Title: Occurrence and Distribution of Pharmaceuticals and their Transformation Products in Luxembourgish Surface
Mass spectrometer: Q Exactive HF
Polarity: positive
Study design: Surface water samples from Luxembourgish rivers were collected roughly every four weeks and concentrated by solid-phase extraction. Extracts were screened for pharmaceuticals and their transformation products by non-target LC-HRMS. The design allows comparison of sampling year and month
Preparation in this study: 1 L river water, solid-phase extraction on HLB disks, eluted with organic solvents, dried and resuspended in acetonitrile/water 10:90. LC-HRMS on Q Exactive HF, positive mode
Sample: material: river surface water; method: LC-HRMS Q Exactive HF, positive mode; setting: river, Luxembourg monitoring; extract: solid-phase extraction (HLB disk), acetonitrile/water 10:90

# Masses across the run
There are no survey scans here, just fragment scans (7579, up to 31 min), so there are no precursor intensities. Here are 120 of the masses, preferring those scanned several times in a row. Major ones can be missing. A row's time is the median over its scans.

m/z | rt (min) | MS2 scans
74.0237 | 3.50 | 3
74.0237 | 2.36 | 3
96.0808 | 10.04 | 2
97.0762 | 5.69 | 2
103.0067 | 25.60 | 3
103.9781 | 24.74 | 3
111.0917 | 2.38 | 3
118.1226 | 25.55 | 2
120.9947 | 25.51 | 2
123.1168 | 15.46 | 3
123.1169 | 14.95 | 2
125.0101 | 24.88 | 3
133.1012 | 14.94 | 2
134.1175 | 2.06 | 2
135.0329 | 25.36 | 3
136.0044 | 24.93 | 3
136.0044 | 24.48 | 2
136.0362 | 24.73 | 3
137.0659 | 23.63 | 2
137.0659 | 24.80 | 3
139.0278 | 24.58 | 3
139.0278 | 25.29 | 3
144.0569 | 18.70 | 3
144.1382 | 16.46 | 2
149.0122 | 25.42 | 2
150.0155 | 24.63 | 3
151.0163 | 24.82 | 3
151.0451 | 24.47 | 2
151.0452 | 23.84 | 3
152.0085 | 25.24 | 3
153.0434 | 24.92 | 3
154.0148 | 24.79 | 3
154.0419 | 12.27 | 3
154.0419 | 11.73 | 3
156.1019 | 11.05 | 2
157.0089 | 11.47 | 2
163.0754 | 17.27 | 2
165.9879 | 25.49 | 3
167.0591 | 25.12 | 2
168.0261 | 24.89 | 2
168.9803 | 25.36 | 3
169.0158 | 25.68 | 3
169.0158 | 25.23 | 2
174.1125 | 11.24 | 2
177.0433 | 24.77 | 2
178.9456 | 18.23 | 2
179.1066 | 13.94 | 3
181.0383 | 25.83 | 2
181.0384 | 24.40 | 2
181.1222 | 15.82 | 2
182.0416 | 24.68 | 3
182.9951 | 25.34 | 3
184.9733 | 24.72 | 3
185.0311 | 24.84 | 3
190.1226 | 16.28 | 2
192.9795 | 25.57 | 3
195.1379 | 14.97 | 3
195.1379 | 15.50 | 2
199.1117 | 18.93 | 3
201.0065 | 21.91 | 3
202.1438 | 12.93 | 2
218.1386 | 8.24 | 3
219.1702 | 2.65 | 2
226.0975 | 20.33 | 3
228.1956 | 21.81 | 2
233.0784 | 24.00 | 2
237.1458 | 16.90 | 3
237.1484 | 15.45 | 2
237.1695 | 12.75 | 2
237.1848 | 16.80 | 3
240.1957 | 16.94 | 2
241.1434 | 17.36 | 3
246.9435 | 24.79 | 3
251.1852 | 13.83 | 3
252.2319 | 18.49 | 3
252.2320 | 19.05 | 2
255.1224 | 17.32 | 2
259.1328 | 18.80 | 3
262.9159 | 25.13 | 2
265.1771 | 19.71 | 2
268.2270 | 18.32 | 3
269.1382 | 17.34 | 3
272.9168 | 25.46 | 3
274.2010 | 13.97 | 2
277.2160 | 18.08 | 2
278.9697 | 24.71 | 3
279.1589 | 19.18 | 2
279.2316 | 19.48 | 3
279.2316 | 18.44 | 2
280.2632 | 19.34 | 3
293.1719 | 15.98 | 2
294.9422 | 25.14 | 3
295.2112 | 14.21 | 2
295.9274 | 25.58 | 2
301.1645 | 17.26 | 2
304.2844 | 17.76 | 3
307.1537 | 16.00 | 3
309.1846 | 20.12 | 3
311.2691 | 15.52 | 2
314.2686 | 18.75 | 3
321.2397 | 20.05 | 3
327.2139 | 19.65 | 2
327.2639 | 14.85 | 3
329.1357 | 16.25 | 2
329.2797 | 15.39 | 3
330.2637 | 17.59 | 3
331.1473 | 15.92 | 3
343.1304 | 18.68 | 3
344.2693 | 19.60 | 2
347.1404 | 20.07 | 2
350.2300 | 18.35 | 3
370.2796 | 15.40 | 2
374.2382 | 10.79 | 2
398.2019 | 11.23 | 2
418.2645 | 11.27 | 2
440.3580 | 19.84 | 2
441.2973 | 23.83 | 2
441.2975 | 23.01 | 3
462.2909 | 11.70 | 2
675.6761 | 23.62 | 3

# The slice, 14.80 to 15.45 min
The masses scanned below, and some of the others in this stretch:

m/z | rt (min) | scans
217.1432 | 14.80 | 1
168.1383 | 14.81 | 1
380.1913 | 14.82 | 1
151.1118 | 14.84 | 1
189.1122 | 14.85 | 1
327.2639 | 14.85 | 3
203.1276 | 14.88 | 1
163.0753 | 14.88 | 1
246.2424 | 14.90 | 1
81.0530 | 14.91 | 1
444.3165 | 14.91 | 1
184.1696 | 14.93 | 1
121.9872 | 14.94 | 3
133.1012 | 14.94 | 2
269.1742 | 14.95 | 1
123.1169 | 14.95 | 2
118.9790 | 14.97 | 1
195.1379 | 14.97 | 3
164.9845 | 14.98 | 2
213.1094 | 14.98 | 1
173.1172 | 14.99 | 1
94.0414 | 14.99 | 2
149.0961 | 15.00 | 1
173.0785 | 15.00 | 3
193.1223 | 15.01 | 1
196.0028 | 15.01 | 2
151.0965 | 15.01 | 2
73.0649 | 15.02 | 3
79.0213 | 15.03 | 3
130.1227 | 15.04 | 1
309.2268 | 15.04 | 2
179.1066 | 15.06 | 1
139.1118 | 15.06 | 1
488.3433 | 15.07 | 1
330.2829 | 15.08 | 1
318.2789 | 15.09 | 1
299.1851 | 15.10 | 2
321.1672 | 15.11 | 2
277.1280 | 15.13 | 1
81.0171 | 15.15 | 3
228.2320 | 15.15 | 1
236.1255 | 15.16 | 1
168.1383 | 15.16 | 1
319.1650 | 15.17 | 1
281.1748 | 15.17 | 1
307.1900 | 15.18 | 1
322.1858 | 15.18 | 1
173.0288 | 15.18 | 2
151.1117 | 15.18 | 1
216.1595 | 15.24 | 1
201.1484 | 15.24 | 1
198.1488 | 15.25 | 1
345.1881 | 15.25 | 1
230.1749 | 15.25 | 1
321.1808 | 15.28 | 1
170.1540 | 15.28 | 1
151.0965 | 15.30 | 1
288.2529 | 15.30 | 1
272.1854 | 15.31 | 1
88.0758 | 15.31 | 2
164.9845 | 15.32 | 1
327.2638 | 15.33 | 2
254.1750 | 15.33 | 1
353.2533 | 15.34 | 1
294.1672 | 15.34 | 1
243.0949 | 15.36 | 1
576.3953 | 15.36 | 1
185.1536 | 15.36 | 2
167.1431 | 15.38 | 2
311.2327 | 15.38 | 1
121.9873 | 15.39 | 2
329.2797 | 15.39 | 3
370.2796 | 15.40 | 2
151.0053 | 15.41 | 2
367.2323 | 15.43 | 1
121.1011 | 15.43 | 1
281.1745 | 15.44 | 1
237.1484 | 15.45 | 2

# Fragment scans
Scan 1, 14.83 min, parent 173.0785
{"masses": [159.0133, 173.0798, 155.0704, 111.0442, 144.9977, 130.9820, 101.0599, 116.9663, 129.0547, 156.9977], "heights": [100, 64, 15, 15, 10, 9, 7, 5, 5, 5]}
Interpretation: By mass alone: 129.0547 C6H9O3+, 101.0599 C5H9O2+.

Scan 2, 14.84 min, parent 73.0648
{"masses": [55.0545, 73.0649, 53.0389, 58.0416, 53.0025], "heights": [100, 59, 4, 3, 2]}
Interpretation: C4H9O+; most likely C4H8O as [M+H]+. No structure assigned. Likely class: Organooxygen compounds.
Fragment ions:
55.0545 C4H7+
73.0649 C4H9O+ (precursor)
Chance of each structure for C4H8O [M+H]+:
Butanone, CCC(C)=O: 47%
2-methylpropanal, CC(C)C=O: 11%
other: 42%

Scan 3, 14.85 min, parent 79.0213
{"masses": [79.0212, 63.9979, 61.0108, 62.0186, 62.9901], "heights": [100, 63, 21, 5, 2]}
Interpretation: Dimethyl sulfoxide, C[S+](C)[O-]; C2H6OS, [M+H]+. No standard was run.
Fragment ions:
61.0108 C2H5S+
79.0212 C2H7OS+ (precursor)
Chance of each structure for C2H6OS [M+H]+:
Dimethyl sulfoxide, C[S+](C)[O-]: 90%
other: 10%

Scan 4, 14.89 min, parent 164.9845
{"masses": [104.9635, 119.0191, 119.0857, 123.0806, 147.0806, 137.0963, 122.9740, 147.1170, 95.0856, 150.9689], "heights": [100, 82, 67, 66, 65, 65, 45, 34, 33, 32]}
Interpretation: Probably not a sample metabolite as such: iron adduct ion, FeC3H9O4+. This scan alone may not settle the call.

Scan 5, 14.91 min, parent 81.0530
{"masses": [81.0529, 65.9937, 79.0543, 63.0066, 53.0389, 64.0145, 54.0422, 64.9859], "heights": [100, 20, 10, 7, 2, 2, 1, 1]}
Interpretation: Tentative composition C5H6N+. The selected precursor is its M+1 isotope peak.

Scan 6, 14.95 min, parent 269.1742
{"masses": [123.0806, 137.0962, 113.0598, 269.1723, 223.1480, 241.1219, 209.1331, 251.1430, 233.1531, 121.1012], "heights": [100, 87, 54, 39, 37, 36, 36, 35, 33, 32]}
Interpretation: Tentative composition C15H25O4+.
Fragment ions:
113.0598 C6H9O2+
121.1012 C9H13+
123.0806 C8H11O+
137.0962 C9H13O+
233.1531 C15H21O2+
269.1723 C15H25O4+ (precursor)
Chance of each structure for C15H24O4 [M+H]+:
CC(C)C(=O)C1(C(C)CC(=O)O)CCC(C)C(=O)C1: 14%
other: 86%

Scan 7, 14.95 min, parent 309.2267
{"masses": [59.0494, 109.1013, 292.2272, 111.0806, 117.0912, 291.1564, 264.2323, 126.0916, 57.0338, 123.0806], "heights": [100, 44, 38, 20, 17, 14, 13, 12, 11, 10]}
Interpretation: C15H33O6+; most likely C15H32O6 as [M+H]+. No structure assigned. This scan alone may not settle the call.
Fragment ions:
57.0338 C3H5O+
59.0494 C3H7O+
109.1013 C8H13+
111.0806 C7H11O+
117.0912 C6H13O2+
123.0806 C8H11O+

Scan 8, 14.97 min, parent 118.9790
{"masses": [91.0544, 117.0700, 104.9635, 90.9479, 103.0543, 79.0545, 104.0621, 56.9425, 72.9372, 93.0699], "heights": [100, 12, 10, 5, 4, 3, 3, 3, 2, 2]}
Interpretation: No confident match or formula.

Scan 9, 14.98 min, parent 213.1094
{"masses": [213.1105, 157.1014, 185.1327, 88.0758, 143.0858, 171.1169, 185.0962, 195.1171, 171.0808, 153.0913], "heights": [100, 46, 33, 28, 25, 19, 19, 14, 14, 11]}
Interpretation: By mass alone: 88.0758 C4H10NO+.

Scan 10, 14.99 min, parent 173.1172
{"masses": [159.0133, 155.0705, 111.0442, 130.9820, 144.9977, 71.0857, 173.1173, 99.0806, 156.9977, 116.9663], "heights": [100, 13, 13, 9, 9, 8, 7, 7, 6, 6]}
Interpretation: Tentative composition C9H17O3+. Another ion of the same compound would help confirm this.

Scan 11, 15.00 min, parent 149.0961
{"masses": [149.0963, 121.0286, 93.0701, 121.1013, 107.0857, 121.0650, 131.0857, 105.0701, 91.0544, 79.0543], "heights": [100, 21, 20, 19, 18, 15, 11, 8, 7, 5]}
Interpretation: Composition C10H13O+; not identified further.
Fragment ions:
79.0543 C6H7+
91.0544 C7H7+
93.0701 C7H9+
105.0701 C8H9+
107.0857 C8H11+
121.0650 C8H9O+
121.1013 C9H13+
131.0857 C10H11+
149.0963 C10H13O+ (precursor)

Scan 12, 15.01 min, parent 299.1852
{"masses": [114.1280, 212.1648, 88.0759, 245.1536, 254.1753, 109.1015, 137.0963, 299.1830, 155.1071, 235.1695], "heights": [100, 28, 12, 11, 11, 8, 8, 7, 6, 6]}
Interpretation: Composition C16H27O5+; not identified further. Another ion of the same compound would help confirm this. Much of the strong signal is not assigned to this ion.

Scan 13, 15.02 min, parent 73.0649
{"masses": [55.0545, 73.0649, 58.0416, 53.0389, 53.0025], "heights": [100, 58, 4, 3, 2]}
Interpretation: C4H9O+; most likely C4H8O as [M+H]+. No structure assigned. Likely class: Organooxygen compounds.
Fragment ions:
55.0545 C4H7+
73.0649 C4H9O+ (precursor)
Chance of each structure for C4H8O [M+H]+:
Butanone, CCC(C)=O: 47%
2-methylpropanal, CC(C)C=O: 11%
other: 42%

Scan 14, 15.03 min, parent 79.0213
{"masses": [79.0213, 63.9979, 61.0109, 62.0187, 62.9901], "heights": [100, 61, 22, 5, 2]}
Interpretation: Dimethyl sulfoxide, C[S+](C)[O-]; C2H6OS, [M+H]+. No standard was run.
Fragment ions:
61.0109 C2H5S+
79.0213 C2H7OS+ (precursor)
Chance of each structure for C2H6OS [M+H]+:
Dimethyl sulfoxide, C[S+](C)[O-]: 90%
other: 10%

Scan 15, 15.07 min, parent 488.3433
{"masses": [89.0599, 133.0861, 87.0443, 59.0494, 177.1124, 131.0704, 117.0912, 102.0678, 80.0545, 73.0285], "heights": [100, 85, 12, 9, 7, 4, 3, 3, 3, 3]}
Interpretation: C22H50NO10+; most likely C22H46O10 as [M+NH4]+. No structure assigned. Likely class: Organooxygen compounds.
Fragment ions:
59.0494 C3H7O+
87.0443 C4H7O2+
89.0599 C4H9O2+
133.0861 C6H13O3+
177.1124 C8H17O4+
Chance of each structure for C22H46O10 [M+NH4]+:
CC(C)(C)OCCOCCOCCOCCOCCOCCOCCOCCOCCO: 34%
CCCCOCCOCCOCCOCCOCCOCCOCCOCCOCCO: 13%
CCC(C)OCCOCCOCCOCCOCCOCCOCCOCCOCCO: 7%
CC(C)COCCOCCOCCOCCOCCOCCOCCOCCOCCO: 3%
other: 43%

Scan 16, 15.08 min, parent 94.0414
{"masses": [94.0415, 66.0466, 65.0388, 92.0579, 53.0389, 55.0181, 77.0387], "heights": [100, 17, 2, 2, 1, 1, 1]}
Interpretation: Neutral losses: CO to 66.0466. By mass alone: 65.0388 C5H5+, 53.0389 C4H5+.

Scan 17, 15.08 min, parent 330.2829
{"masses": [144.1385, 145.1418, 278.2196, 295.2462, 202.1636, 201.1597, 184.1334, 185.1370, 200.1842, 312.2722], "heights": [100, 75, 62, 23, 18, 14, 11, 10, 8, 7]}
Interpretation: Neutral losses: H2O + NH3 to 295.2462. By mass alone: 144.1385 C8H18NO+.

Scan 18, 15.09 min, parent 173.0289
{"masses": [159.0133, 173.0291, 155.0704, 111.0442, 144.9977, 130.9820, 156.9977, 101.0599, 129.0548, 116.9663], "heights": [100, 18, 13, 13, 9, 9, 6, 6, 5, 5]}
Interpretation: By mass alone: 101.0599 C5H9O2+.

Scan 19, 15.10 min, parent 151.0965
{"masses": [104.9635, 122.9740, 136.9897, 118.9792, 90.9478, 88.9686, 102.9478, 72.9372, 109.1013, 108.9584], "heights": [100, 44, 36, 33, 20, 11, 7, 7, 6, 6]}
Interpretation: C6H15O4+; most likely C6H14O4 as [M+H]+. No structure assigned. Much of the strong signal is not assigned to this ion.

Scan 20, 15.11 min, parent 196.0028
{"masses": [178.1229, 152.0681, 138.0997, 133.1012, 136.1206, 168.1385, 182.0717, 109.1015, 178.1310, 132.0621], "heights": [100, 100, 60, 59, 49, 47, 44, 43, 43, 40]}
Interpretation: Probably not a sample metabolite as such: iron adduct ion, FeC4H12O5+. This scan alone may not settle the call.

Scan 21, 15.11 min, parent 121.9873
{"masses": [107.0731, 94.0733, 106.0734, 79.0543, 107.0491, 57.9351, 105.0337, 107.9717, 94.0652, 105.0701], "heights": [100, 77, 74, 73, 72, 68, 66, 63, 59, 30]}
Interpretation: Unassigned.

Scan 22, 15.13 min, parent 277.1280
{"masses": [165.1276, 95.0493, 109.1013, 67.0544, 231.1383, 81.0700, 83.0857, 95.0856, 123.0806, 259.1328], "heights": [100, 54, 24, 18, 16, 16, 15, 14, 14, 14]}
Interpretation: Likely Triethyl citrate, CCOC(=O)CC(O)(CC(=O)OCC)C(=O)OCC (C12H20O7, [M+H]+). This scan alone may not settle the call.
Fragment ions:
67.0544 C5H7+
81.0700 C6H9+
83.0857 C6H11+
95.0493 C6H7O+
95.0856 C7H11+
109.1013 C8H13+
123.0806 C8H11O+
165.1276 C11H17O+
Chance of each structure for C12H20O7 [M+H]+:
Triethyl citrate, CCOC(=O)CC(O)(CC(=O)OCC)C(=O)OCC: 74%
other: 26%

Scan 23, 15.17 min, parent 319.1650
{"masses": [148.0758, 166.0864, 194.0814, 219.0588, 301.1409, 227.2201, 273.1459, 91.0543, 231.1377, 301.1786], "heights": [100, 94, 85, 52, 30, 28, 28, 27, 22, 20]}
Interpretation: C17H23N2O4+; most likely C17H22N2O4 as [M+H]+. No structure assigned.
Fragment ions:
91.0543 C7H7+
148.0758 C9H10NO+
166.0864 C9H12NO2+
194.0814 C10H12NO3+
231.1377 C15H19O2+

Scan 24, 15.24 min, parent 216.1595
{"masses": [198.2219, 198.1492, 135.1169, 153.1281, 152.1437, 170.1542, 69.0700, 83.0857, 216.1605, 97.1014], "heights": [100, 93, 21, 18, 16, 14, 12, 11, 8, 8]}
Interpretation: C11H22NO3+; most likely C11H21NO3 as [M+H]+. No structure assigned.
Fragment ions:
69.0700 C5H9+
83.0857 C6H11+
97.1014 C7H13+
135.1169 C10H15+
152.1437 C10H18N+
153.1281 C10H17O+
170.1542 C10H20NO+
198.1492 C11H20NO2+
216.1605 C11H22NO3+ (precursor)

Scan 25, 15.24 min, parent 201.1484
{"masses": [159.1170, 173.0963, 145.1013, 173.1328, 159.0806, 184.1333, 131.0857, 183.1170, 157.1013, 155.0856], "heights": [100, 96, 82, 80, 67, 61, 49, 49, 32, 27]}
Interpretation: Tentative composition C11H21O3+. Another ion of the same compound would help confirm this.

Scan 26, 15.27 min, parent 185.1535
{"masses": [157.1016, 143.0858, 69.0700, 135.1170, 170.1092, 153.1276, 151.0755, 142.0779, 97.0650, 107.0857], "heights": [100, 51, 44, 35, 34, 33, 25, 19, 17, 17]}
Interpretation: C11H21O2+; most likely C11H20O2 as [M+H]+. No structure assigned.

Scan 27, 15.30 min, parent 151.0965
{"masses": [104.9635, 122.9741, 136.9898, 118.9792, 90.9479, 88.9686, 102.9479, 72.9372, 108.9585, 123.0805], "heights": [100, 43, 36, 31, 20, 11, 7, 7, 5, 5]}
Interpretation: C6H15O4+; most likely C6H14O4 as [M+H]+. No structure assigned. Much of the strong signal is not assigned to this ion.

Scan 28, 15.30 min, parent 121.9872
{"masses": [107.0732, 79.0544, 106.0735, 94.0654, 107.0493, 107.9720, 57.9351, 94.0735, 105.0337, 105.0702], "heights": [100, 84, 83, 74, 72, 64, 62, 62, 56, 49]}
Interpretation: No annotation.

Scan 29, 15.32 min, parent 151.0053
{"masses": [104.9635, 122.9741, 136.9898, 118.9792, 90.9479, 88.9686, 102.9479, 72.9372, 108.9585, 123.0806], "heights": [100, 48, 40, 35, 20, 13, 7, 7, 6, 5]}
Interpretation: Likely inorganic or metal-containing ion.

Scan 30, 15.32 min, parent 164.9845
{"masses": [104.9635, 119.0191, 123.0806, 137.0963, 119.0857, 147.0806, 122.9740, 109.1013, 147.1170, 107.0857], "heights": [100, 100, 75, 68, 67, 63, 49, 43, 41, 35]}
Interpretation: Probably not a sample metabolite as such: iron adduct ion, FeC3H9O4+. This scan alone may not settle the call.

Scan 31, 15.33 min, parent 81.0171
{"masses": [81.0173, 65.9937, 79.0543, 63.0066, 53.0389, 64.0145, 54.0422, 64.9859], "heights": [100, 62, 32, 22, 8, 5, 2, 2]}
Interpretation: Neutral losses: H2O to 63.0066.

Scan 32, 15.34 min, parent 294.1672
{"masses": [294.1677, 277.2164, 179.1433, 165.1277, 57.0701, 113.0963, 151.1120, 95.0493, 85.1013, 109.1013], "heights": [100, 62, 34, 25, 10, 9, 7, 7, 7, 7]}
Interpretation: C14H25NNaO4+; most likely C14H25NO4 as [M+Na]+. No structure assigned. Another ion of the same compound would help confirm this.
Fragment ions:
57.0701 C4H9+
85.1013 C6H13+
95.0493 C6H7O+
109.1013 C8H13+
113.0963 C7H13O+
151.1120 C10H15O+
165.1277 C11H17O+
179.1433 C12H19O+
294.1677 C14H25NNaO4+ (precursor)

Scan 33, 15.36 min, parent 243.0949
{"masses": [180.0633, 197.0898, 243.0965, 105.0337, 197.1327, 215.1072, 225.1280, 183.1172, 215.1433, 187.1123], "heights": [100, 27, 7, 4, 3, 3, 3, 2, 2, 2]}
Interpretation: Tentative composition C8H14F3N2O3+. Likely class: Carboxylic acids and derivatives. This scan alone may not settle the call.
Fragment ions:
180.0633 C7H9F3NO+
197.0898 C7H12F3N2O+
243.0965 C8H14F3N2O3+ (precursor)
Chance of each structure for C8H13F3N2O3 [M+H]+:
N(6)-trifluoroacetyl-lysine, NC(CCCCNC(=O)C(F)(F)F)C(=O)O: 28%
other: 72%

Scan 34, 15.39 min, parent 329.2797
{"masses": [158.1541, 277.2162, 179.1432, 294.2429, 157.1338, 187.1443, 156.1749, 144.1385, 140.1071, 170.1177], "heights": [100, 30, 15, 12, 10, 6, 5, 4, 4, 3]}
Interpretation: Tentative composition C18H37N2O3+. Another ion of the same compound would help confirm this.
Fragment ions:
144.1385 C8H18NO+
156.1749 C10H22N+
157.1338 C8H17N2O+
158.1541 C9H20NO+
179.1432 C12H19O+
187.1443 C9H19N2O2+
294.2429 C18H32NO2+

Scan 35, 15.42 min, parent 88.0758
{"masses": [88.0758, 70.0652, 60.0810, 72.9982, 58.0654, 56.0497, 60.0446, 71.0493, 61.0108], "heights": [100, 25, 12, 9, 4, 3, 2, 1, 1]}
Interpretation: C4H10NO+; most likely C4H9NO as [M+H]+. No structure assigned.
Fragment ions:
56.0497 C3H6N+
58.0654 C3H8N+
60.0446 C2H6NO+
60.0810 C3H10N+
70.0652 C4H8N+
71.0493 C4H7O+
88.0758 C4H10NO+ (precursor)
Chance of each structure for C4H9NO [M+H]+:
3-iminobutan-2-ol, CC(=N)C(C)O: 6%
4-iminobutan-2-ol, CC(O)CC=N: 6%
4-iminobutan-1-ol, N=CCCCO: 5%
other: 83%

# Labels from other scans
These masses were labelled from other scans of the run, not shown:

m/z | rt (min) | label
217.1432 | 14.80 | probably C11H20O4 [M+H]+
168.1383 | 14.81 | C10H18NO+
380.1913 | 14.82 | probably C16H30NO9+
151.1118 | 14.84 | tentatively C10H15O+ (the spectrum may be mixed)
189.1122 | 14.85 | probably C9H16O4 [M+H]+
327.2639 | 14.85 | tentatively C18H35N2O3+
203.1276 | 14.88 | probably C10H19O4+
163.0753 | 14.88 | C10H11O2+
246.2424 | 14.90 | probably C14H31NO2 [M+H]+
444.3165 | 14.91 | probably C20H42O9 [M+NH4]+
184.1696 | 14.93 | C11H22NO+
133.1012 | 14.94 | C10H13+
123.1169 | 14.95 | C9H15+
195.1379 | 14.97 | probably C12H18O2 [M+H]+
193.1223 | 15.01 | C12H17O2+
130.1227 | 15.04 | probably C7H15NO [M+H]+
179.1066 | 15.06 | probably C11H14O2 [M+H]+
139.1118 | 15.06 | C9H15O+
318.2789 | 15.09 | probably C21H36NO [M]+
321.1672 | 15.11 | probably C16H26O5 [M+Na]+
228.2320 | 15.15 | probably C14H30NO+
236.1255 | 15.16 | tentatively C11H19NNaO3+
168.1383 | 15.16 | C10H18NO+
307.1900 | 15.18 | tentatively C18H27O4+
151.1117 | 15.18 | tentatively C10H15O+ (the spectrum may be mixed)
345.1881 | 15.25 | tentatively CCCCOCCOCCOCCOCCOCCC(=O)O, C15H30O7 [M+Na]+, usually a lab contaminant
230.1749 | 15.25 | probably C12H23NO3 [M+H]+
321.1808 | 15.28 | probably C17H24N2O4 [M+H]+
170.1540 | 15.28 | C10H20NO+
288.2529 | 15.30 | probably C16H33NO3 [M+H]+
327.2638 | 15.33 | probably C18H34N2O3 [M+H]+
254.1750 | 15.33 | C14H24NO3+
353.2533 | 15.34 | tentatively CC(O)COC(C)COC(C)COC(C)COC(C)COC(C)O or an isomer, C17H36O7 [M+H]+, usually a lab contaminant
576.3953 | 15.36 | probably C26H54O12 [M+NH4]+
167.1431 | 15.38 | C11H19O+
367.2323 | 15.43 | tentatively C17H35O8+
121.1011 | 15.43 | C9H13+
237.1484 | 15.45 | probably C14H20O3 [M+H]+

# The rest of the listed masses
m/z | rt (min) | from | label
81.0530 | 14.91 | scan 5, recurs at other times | perhaps an isotope peak of C5H6N+ (perhaps background, or a peak's tail)
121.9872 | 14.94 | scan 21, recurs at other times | no label (perhaps background, or a peak's tail)
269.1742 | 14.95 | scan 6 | tentatively C15H25O4+
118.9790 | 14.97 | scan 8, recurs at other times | no label (perhaps background, or a peak's tail)
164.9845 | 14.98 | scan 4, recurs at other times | probably an iron adduct ion (perhaps background, or a peak's tail)
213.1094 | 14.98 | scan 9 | no label
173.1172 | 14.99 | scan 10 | tentatively C9H17O3+
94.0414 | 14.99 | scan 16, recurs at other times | no label (perhaps background, or a peak's tail)
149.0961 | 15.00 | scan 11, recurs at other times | C10H13O+ (perhaps background, or a peak's tail)
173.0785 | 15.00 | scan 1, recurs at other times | no label (perhaps background, or a peak's tail)
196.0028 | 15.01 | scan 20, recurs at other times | probably an iron adduct ion (perhaps background, or a peak's tail)
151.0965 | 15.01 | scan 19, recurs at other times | probably C6H14O4 [M+H]+ (the spectrum may be mixed) (perhaps background, or a peak's tail)
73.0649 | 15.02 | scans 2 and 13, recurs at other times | probably C4H8O [M+H]+ (perhaps background, or a peak's tail)
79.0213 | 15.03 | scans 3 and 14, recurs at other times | Dimethyl sulfoxide, C2H6OS [M+H]+, usually a lab contaminant (perhaps background, or a peak's tail)
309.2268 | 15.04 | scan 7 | probably C15H32O6 [M+H]+
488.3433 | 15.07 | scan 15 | probably C22H46O10 [M+NH4]+
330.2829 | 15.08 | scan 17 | no label
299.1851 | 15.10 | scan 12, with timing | probably [M+H]+ of the molecule that gives 321.1672 (C16H26O5)
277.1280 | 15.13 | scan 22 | likely Triethyl citrate, C12H20O7 [M+H]+, usually a lab contaminant
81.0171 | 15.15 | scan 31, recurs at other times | no label (perhaps background, or a peak's tail)
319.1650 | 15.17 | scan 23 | probably C17H22N2O4 [M+H]+
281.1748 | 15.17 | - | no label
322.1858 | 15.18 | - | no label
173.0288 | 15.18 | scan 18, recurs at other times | no label (perhaps background, or a peak's tail)
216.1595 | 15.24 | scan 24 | probably C11H21NO3 [M+H]+
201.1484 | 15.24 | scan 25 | tentatively C11H21O3+
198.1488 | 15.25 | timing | probably [M+H-H2O]+ of the molecule that gives 216.1595 (C11H21NO3)
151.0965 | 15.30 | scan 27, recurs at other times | probably C6H14O4 [M+H]+ (the spectrum may be mixed) (perhaps background, or a peak's tail)
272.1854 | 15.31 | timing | probably [M+H]+ of the molecule that gives 294.1672 (C14H25NO4)
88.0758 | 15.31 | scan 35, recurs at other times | probably C4H9NO [M+H]+ (perhaps background, or a peak's tail)
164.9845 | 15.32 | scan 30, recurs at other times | probably an iron adduct ion (perhaps background, or a peak's tail)
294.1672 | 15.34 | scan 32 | probably C14H25NO4 [M+Na]+
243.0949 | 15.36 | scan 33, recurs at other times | tentatively C8H14F3N2O3+ (perhaps background, or a peak's tail)
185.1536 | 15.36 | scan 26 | probably C11H20O2 [M+H]+
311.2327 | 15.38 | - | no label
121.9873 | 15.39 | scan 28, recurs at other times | no label (perhaps background, or a peak's tail)
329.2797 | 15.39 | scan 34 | tentatively C18H37N2O3+
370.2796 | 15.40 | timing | probably [M+NH4]+ of the molecule that gives 353.2533 (tentatively CC(O)COC(C)COC(C)COC(C)COC(C)COC(C)O or an isomer), usually a lab contaminant
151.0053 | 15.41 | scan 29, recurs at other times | probably an inorganic or metal-containing ion (perhaps background, or a peak's tail)
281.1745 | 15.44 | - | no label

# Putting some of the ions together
- At 15.11 min, 2 masses probably come from one molecule, C16H26O5: 321.1672 [M+Na]+ and 299.1851 [M+H]+.
- At 15.24 min, 2 masses probably come from one molecule, C11H21NO3: 216.1595 [M+H]+ and 198.1488 [M+H-H2O]+.
- At 15.34 min, 2 masses probably come from one molecule, tentatively CC(O)COC(C)COC(C)COC(C)COC(C)COC(C)O or an isomer (C17H36O7), usually a lab contaminant: 353.2533 [M+H]+ and 370.2796 [M+NH4]+.
- At 15.34 min, 2 masses probably come from one molecule, C14H25NO4: 294.1672 [M+Na]+ and 272.1854 [M+H]+.